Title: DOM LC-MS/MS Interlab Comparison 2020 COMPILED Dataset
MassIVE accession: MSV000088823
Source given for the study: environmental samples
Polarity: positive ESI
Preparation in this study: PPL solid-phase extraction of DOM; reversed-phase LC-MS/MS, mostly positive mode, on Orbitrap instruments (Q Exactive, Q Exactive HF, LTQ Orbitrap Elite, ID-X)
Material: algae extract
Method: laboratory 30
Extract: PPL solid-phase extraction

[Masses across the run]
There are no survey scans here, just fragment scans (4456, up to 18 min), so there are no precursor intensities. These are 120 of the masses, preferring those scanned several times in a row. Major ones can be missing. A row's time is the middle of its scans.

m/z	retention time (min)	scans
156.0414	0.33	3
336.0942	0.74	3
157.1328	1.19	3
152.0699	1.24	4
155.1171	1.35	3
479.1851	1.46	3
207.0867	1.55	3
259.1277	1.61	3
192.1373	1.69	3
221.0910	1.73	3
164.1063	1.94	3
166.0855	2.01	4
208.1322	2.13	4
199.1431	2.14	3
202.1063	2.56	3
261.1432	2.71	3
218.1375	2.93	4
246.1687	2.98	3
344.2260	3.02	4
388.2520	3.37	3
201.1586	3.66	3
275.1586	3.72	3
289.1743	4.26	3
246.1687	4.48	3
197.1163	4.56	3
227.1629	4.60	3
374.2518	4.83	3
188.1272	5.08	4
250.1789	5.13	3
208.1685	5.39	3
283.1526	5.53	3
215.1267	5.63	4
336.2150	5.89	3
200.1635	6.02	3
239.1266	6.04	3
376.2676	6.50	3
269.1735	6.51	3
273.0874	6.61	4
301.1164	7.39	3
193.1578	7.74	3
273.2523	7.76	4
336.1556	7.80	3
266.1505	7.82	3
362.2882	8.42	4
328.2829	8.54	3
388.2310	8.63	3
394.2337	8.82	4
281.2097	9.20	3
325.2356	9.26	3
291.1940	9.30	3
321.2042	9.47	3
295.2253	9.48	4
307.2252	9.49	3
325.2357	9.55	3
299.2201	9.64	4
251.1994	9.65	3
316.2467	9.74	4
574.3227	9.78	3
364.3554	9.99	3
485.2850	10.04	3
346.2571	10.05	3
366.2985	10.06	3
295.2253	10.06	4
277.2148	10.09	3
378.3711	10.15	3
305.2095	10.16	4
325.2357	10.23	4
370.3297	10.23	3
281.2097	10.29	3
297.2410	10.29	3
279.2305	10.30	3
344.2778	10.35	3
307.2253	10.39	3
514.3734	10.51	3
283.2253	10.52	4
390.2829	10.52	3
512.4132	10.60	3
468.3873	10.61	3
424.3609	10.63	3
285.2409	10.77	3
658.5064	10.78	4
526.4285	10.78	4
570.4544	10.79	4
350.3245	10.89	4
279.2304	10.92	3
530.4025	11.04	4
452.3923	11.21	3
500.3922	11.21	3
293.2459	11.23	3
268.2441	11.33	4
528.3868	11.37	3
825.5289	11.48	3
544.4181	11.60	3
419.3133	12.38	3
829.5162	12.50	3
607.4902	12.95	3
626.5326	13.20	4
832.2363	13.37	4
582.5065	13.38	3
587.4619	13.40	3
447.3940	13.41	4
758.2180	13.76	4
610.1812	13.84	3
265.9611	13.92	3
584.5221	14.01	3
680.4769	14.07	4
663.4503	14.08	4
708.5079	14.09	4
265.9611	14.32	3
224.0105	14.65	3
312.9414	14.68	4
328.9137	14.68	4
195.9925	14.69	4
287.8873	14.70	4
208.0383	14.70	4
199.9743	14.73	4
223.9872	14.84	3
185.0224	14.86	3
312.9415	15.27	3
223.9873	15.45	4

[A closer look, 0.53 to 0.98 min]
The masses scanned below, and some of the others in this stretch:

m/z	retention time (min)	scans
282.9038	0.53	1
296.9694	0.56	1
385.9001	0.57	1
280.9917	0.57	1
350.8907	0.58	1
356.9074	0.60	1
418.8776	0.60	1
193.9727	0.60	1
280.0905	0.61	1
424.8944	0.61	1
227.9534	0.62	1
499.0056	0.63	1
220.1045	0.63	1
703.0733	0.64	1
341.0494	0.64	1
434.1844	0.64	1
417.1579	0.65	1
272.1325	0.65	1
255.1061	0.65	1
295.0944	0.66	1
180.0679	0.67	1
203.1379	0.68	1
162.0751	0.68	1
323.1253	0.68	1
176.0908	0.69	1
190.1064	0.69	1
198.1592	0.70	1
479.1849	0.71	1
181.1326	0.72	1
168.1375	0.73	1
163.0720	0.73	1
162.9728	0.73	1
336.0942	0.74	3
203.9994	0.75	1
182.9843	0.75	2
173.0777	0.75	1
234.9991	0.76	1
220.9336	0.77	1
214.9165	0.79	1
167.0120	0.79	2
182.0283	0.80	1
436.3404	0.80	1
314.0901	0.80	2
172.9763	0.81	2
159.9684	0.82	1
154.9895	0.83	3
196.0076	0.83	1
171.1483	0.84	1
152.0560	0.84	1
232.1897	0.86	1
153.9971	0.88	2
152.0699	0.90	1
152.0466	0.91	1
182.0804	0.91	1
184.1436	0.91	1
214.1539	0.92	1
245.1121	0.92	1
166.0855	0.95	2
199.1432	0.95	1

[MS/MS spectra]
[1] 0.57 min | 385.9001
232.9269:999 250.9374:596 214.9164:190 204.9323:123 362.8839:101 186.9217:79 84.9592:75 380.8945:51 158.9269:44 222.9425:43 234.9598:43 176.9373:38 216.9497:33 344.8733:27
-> Reads as inorganic or metal-containing ion.

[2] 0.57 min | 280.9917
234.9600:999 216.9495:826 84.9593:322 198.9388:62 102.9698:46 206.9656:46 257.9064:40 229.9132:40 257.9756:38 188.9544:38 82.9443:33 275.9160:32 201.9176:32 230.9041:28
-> Reads as inorganic or metal-containing ion.

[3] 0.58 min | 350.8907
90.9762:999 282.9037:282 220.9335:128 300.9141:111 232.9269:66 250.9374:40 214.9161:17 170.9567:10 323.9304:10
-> Reads as inorganic or metal-containing ion.

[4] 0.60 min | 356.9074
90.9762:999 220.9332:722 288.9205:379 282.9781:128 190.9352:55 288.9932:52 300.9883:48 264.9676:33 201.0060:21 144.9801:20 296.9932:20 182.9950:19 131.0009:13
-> Reads as inorganic or metal-containing ion. This scan alone may not settle the call.

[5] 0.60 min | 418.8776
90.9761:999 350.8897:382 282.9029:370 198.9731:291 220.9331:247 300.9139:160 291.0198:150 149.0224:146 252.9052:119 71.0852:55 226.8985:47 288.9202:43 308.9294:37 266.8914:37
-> Reads as inorganic or metal-containing ion.

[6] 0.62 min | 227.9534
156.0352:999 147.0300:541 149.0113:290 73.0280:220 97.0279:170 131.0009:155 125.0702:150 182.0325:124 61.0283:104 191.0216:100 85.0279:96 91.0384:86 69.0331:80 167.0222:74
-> Reads as inorganic or metal-containing ion. This scan alone may not settle the call.

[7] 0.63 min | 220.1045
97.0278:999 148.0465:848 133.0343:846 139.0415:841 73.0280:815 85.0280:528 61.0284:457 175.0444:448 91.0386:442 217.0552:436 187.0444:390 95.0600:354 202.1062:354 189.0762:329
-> Likely formula C9H15N3O2 ([M+Na]+, ion C9H15N3NaO2+). This scan alone may not settle the call.
Peak assignments:
- 61.0284 = C2H5O2+ loss of C7H10N3Na
- 73.0280 = C3H5O2+ loss of C6H10N3Na
- 85.0280 = C4H5O2+ loss of C5H10N3Na
- 95.0600 = C5H7N2+ loss of C4H8NNaO2
- 97.0278 = C5H5O2+ loss of C4H10N3Na
- 148.0465 = C5H7N3NaO+ loss of C4H8O
Chance of each structure for C9H15N3O2 [M+Na]+:
- Hercynine, C[N+](C)(C)C(Cc1cnc[nH]1)C(=O)[O-] 0.31
- 2-[ethyl(methyl)amino]-3-(1H-imidazol-5-yl)propanoic acid, CCN(C)C(Cc1cnc[nH]1)C(=O)O 0.09
- not listed 0.60

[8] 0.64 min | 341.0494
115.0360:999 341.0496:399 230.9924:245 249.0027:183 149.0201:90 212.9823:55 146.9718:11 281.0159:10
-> [M+Na]+ of C9H18O10S; a weak lead is O=S(=O)(O)CC1OC(OCC(O)CO)C(O)C(O)C1O or something close to it.
Peak assignments:
- 115.0360 = C3H8NaO3+
- 249.0027 = C6H10NaO7S+ loss of C3H8O3
- 341.0496 = precursor

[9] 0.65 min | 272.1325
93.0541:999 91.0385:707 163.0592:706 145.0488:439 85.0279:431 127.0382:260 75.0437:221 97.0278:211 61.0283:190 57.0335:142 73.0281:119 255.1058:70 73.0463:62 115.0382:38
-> [M+NH4]+ of C9H18O8; a weak lead is 2-(alpha-galactosyl)glycerol, OCC(CO)OC1OC(CO)C(O)C(O)C1O or something close to it.
Peak assignments:
- 57.0335 = C3H5O+
- 61.0283 = C2H5O2+
- 73.0281 = C3H5O2+
- 75.0437 = C3H7O2+ loss of C6H15NO6
- 85.0279 = C4H5O2+
- 91.0385 = C3H7O3+ loss of C6H15NO5
- 93.0541 = C3H9O3+ loss of C6H13NO5
- 97.0278 = C5H5O2+
- 127.0382 = C6H7O3+
- 145.0488 = C6H9O4+
- 163.0592 = C6H11O5+
- 255.1058 = C9H19O8+ loss of NH3

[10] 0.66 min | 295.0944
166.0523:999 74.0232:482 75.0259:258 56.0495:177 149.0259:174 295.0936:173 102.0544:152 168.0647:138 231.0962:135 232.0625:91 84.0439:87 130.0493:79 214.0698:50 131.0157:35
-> Tentatively gamma-Glutamyl-methionine sulfoxide, C[S+]([O-])CCC(NC(=O)CCC(N)C(=O)O)C(=O)O (C10H18N2O6S, [M+H]+).
Peak assignments:
- 56.0495 = C3H6N+
- 74.0232 = C2H4NO2+
- 75.0259 = C3H7S+
- 84.0439 = C4H6NO+
- 102.0544 = C4H8NO2+ loss of C6H11NO4S
- 130.0493 = C5H8NO3+ loss of C5H11NO3S
- 149.0259 = C5H9O3S+ loss of C5H10N2O3
- 166.0523 = C5H12NO3S+ loss of C5H7NO3
- 168.0647 = C8H10NO3+
- 214.0698 = C9H12NO5+
- 231.0962 = C9H15N2O5+ loss of CH4OS
- 232.0625 = C9H14NO4S+ loss of CH5NO2
- 295.0936 = precursor
Chance of each structure for C10H18N2O6S [M+H]+:
- gamma-Glutamyl-methionine sulfoxide, C[S+]([O-])CCC(NC(=O)CCC(N)C(=O)O)C(=O)O 0.55
- C[S+]([O-])CCC(NC(=O)C(N)CCC(=O)O)C(=O)O 0.04
- not listed 0.41

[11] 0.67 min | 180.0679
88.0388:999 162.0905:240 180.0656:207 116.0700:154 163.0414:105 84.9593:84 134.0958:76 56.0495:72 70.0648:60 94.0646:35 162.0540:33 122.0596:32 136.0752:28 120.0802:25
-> Best ion formula, uncertain: C6H14NO3S+. This spectrum alone may not be enough to confirm it.
Peak assignments:
- 56.0495 = C3H6N+ loss of C3H8O3S
- 70.0648 = C4H8N+ loss of C2H6O3S
- 88.0388 = C3H6NO2+ loss of C3H8OS
- 116.0700 = C5H10NO2+ loss of CH4OS
- 163.0414 = C6H11O3S+ loss of NH3

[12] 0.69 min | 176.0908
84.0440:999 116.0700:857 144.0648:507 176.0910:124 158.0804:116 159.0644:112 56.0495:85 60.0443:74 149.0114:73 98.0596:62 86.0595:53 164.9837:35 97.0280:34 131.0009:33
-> Tentatively dimethyl 2-aminopentanedioate, COC(=O)CCC(N)C(=O)OC (C7H13NO4, [M+H]+).
Peak assignments:
- 56.0495 = C3H6N+ loss of C4H8O4
- 60.0443 = C2H6NO+ loss of C5H8O3
- 84.0440 = C4H6NO+ loss of C3H8O3
- 86.0595 = C4H8NO+ loss of C3H6O3
- 98.0596 = C5H8NO+ loss of C2H6O3
- 116.0700 = C5H10NO2+ loss of C2H4O2
- 144.0648 = C6H10NO3+ loss of CH4O
- 158.0804 = C7H12NO3+ loss of H2O
- 159.0644 = C7H11O4+ loss of NH3
- 176.0910 = precursor
Chance of each structure for C7H13NO4 [M+H]+:
- dimethyl 2-aminopentanedioate, COC(=O)CCC(N)C(=O)OC 0.69
- not listed 0.31

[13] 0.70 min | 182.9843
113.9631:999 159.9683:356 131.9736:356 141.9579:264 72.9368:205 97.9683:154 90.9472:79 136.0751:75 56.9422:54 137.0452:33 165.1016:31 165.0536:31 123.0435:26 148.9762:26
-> Reads as inorganic or metal-containing ion.

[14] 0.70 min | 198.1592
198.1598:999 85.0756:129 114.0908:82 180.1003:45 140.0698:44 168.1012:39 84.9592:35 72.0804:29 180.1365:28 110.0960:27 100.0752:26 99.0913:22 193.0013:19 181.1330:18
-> Best ion formula, uncertain: C10H20N3O+.
Peak assignments:
- 72.0804 = C4H10N+ loss of C6H10N2O
- 85.0756 = C4H9N2+ loss of C6H11NO
- 99.0913 = C5H11N2+ loss of C5H9NO
- 100.0752 = C5H10NO+ loss of C5H10N2
- 110.0960 = C7H12N+ loss of C3H8N2O
- 114.0908 = C6H12NO+ loss of C4H8N2
- 181.1330 = C10H17N2O+ loss of NH3
- 198.1598 = precursor

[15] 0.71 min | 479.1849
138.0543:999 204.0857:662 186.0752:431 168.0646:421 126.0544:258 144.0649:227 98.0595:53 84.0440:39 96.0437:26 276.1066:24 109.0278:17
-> [M+H-H2O]+ of C19H32N2O13; probably (NAG)(NAM)-None, CC(=O)NC1C(OC2C(CO)OC(O)C(NC(C)=O)C2OC(C)C(=O)O)OC(CO)C(O)C1O or a near isomer. Class: Organooxygen compounds.
Peak assignments:
- 98.0595 = C5H8NO+
- 126.0544 = C6H8NO2+
- 138.0543 = C7H8NO2+
- 144.0649 = C6H10NO3+
- 168.0646 = C8H10NO3+
- 186.0752 = C8H12NO4+
- 204.0857 = C8H14NO5+
Chance of each structure:
- (NAG)(NAM)-None, CC(=O)NC1C(OC2C(CO)OC(O)C(NC(C)=O)C2OC(C)C(=O)O)OC(CO)C(O)C1O as [M+H-H2O]+ 0.48
- (NAG)(anNAM)-None, CC(=O)NC1C(OC2C3COC(O3)C(NC(C)=O)C2OC(C)C(=O)O)OC(CO)C(O)C1O as [M+H]+ 0.07
- beta-MurNAc-(1->4)-GlcpNAc, CC(=O)NC1C(O)OC(CO)C(OC2OC(CO)C(O)C(OC(C)C(=O)O)C2NC(C)=O)C1O as [M+H-H2O]+ 0.07
- CC(=O)NC1C(OC(=O)C(C)OC2C(O)C(CO)OC(O)C2NC(C)=O)OC(CO)C(O)C1O as [M+H-H2O]+ 0.03
- not listed 0.35

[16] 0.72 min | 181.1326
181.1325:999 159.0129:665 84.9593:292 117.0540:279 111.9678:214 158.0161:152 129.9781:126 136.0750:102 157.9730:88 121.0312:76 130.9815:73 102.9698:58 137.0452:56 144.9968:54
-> Best ion formula, uncertain: C10H17N2O+. This ion alone may not settle the call. Some main peaks are unassigned, so the spectrum may be mixed.

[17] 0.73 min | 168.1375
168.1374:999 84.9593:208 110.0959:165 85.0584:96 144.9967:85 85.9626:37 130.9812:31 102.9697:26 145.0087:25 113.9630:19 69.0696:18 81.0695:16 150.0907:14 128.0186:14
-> Best ion formula, uncertain: C10H18NO+.

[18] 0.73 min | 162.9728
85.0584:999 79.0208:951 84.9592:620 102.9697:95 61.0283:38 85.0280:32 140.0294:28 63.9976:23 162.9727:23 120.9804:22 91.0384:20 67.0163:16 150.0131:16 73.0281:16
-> Reads as inorganic or metal-containing ion. This scan alone may not settle the call.

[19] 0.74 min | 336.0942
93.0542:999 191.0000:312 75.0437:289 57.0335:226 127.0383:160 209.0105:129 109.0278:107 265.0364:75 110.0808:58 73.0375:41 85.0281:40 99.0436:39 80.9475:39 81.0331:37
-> [M+NH4]+ of C9H18O10S; a weak lead is O=S(=O)(O)CC1OC(OCC(O)CO)C(O)C(O)C1O or something close to it.
Peak assignments:
- 57.0335 = C3H5O+
- 75.0437 = C3H7O2+
- 93.0542 = C3H9O3+
- 109.0278 = C6H5O2+
- 127.0383 = C6H7O3+
- 191.0000 = C6H7O5S+
- 209.0105 = C6H9O6S+
- 265.0364 = C9H13O7S+

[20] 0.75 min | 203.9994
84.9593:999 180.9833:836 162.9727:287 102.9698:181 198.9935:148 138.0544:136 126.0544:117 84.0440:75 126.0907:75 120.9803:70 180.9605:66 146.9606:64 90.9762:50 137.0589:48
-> Reads as inorganic or metal-containing ion.

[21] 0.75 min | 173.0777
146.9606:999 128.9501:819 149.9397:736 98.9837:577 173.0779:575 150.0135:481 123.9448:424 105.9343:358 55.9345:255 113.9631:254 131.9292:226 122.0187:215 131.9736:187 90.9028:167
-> Best ion formula, uncertain: C6H14NaO4+. This scan alone may not settle the call. Some main peaks are unassigned, so the spectrum may be mixed.

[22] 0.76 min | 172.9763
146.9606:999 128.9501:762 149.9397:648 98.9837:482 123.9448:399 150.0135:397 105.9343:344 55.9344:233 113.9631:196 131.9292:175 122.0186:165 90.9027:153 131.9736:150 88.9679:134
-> Reads as inorganic or metal-containing ion.

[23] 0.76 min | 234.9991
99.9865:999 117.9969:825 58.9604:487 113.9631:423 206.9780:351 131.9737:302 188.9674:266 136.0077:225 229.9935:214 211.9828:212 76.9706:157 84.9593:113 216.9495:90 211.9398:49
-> Reads as inorganic or metal-containing ion.

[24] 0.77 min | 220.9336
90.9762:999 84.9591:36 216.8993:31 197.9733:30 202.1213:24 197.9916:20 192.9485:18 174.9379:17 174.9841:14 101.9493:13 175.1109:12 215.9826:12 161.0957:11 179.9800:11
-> Reads as inorganic or metal-containing ion. This scan alone may not settle the call.

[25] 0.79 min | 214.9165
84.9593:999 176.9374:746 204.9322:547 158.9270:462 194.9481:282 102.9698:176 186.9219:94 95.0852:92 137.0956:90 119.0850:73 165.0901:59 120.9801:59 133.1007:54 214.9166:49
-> Reads as inorganic or metal-containing ion.

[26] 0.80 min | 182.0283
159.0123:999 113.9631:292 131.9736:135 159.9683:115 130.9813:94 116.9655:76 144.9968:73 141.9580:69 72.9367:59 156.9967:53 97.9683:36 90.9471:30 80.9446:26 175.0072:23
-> Reads as inorganic or metal-containing ion. This scan alone may not settle the call.

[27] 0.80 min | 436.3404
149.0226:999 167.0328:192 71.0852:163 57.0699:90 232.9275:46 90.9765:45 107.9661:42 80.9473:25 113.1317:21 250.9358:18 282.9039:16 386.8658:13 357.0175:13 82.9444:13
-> Likely formula C26H42O4 ([M+NH4]+, ion C26H46NO4+).
Peak assignments:
- 57.0699 = C4H9+
- 71.0852 = C5H11+
- 149.0226 = C8H5O3+
- 167.0328 = C8H7O4+
Chance of each structure for C26H42O4 [M+NH4]+:
- Dinonyl phthalate, CCCCCCCCCOC(=O)c1ccccc1C(=O)OCCCCCCCCC 0.11
- Octyl decyl phthalate, CCCCCCCCCCOC(=O)c1ccccc1C(=O)OCCCCCCCC 0.05
- 1-O-heptyl 2-O-undecyl benzene-1,2-dicarboxylate, CCCCCCCCCCCOC(=O)c1ccccc1C(=O)OCCCCCCC 0.04
- bis(2-ethylheptyl) benzene-1,2-dicarboxylate, CCCCCC(CC)COC(=O)c1ccccc1C(=O)OCC(CC)CCCCC 0.03
- not listed 0.77

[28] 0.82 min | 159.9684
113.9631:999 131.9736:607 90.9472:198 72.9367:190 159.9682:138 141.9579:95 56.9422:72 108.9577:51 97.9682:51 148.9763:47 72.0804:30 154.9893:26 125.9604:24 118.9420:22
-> Reads as inorganic or metal-containing ion.

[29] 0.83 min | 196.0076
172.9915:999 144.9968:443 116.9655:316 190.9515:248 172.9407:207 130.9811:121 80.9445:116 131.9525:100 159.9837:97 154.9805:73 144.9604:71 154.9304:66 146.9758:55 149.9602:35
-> Reads as inorganic or metal-containing ion.

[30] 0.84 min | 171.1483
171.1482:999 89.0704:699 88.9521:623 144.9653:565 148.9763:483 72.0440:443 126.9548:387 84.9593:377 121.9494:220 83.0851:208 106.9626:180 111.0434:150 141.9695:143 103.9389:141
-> Best ion formula, uncertain: C9H19N2O+. Some main peaks are unassigned, so the spectrum may be mixed.

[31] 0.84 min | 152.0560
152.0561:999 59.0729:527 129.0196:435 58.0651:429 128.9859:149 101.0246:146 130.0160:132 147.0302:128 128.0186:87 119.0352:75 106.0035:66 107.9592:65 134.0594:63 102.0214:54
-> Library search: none. No formula scored well.

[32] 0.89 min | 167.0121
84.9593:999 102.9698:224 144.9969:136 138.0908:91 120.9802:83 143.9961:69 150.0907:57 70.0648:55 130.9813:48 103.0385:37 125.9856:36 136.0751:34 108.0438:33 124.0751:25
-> Reads as inorganic or metal-containing ion.

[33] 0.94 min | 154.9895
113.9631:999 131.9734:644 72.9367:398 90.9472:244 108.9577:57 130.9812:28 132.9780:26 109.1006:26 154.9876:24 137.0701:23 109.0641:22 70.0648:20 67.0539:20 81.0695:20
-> Reads as inorganic or metal-containing ion.

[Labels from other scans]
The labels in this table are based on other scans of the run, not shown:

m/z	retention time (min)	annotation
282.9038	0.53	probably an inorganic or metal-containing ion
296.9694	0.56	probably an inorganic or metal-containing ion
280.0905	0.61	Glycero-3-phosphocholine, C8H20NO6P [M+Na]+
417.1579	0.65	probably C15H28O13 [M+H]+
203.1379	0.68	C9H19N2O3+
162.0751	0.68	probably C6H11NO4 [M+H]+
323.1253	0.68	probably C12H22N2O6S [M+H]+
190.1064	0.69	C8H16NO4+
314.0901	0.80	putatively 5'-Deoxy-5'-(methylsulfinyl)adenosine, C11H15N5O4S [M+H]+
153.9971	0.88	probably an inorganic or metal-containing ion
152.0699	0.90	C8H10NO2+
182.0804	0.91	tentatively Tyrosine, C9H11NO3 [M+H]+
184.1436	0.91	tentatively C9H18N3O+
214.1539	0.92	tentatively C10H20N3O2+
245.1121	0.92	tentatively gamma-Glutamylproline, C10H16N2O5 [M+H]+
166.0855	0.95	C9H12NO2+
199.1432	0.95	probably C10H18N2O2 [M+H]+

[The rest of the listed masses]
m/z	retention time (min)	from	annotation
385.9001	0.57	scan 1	probably an inorganic or metal-containing ion
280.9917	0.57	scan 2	probably an inorganic or metal-containing ion
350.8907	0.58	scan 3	probably an inorganic or metal-containing ion
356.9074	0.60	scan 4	probably an inorganic or metal-containing ion
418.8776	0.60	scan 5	probably an inorganic or metal-containing ion
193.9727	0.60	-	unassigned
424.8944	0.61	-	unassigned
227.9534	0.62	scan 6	probably an inorganic or metal-containing ion
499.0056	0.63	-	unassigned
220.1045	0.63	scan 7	probably C9H15N3O2 [M+Na]+
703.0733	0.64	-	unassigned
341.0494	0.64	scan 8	tentatively O=S(=O)(O)CC1OC(OCC(O)CO)C(O)C(O)C1O or an isomer, C9H18O10S [M+Na]+
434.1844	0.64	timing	probably [M+NH4]+ of the molecule that gives 417.1579 (C15H28O13)
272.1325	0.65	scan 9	tentatively 2-(alpha-galactosyl)glycerol or an isomer, C9H18O8 [M+NH4]+
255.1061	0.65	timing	probably [M+H]+ of the molecule that gives 272.1325 (tentatively 2-(alpha-galactosyl)glycerol or an isomer)
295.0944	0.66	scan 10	tentatively gamma-Glutamyl-methionine sulfoxide, C10H18N2O6S [M+H]+
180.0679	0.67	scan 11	tentatively C6H14NO3S+
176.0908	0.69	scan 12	tentatively dimethyl 2-aminopentanedioate, C7H13NO4 [M+H]+
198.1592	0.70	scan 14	tentatively C10H20N3O+
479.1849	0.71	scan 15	likely (NAG)(NAM)-None or an isomer, C19H32N2O13 [M+H-H2O]+
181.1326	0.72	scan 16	tentatively C10H17N2O+ (the spectrum may be mixed)
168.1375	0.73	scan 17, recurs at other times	tentatively C10H18NO+ (perhaps background, or a peak's tail)
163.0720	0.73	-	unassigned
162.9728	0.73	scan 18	probably an inorganic or metal-containing ion
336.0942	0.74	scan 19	tentatively O=S(=O)(O)CC1OC(OCC(O)CO)C(O)C(O)C1O or an isomer, C9H18O10S [M+NH4]+
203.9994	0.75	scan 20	probably an inorganic or metal-containing ion
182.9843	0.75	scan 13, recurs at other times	probably an inorganic or metal-containing ion (perhaps background, or a peak's tail)
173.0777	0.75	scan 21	tentatively C6H14NaO4+ (the spectrum may be mixed)
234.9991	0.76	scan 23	probably an inorganic or metal-containing ion
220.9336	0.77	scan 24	probably an inorganic or metal-containing ion
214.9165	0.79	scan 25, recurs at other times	probably an inorganic or metal-containing ion (perhaps background, or a peak's tail)
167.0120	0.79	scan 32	probably an inorganic or metal-containing ion
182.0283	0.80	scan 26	probably an inorganic or metal-containing ion
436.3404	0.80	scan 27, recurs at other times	probably C26H42O4 [M+NH4]+ (perhaps background, or a peak's tail)
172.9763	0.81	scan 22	probably an inorganic or metal-containing ion
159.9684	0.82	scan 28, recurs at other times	probably an inorganic or metal-containing ion (perhaps background, or a peak's tail)
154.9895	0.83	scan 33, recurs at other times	probably an inorganic or metal-containing ion (perhaps background, or a peak's tail)
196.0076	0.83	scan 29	probably an inorganic or metal-containing ion
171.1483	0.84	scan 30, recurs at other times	tentatively C9H19N2O+ (the spectrum may be mixed) (perhaps background, or a peak's tail)
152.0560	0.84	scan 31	unassigned
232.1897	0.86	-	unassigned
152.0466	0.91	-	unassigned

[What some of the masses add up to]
- At 0.65 min, 2 masses probably come from one molecule, C15H28O13: 417.1579 [M+H]+ and 434.1844 [M+NH4]+.
- At 0.65 min, 2 masses probably come from one molecule, tentatively 2-(alpha-galactosyl)glycerol or an isomer (C9H18O8): 272.1325 [M+NH4]+ and 255.1061 [M+H]+.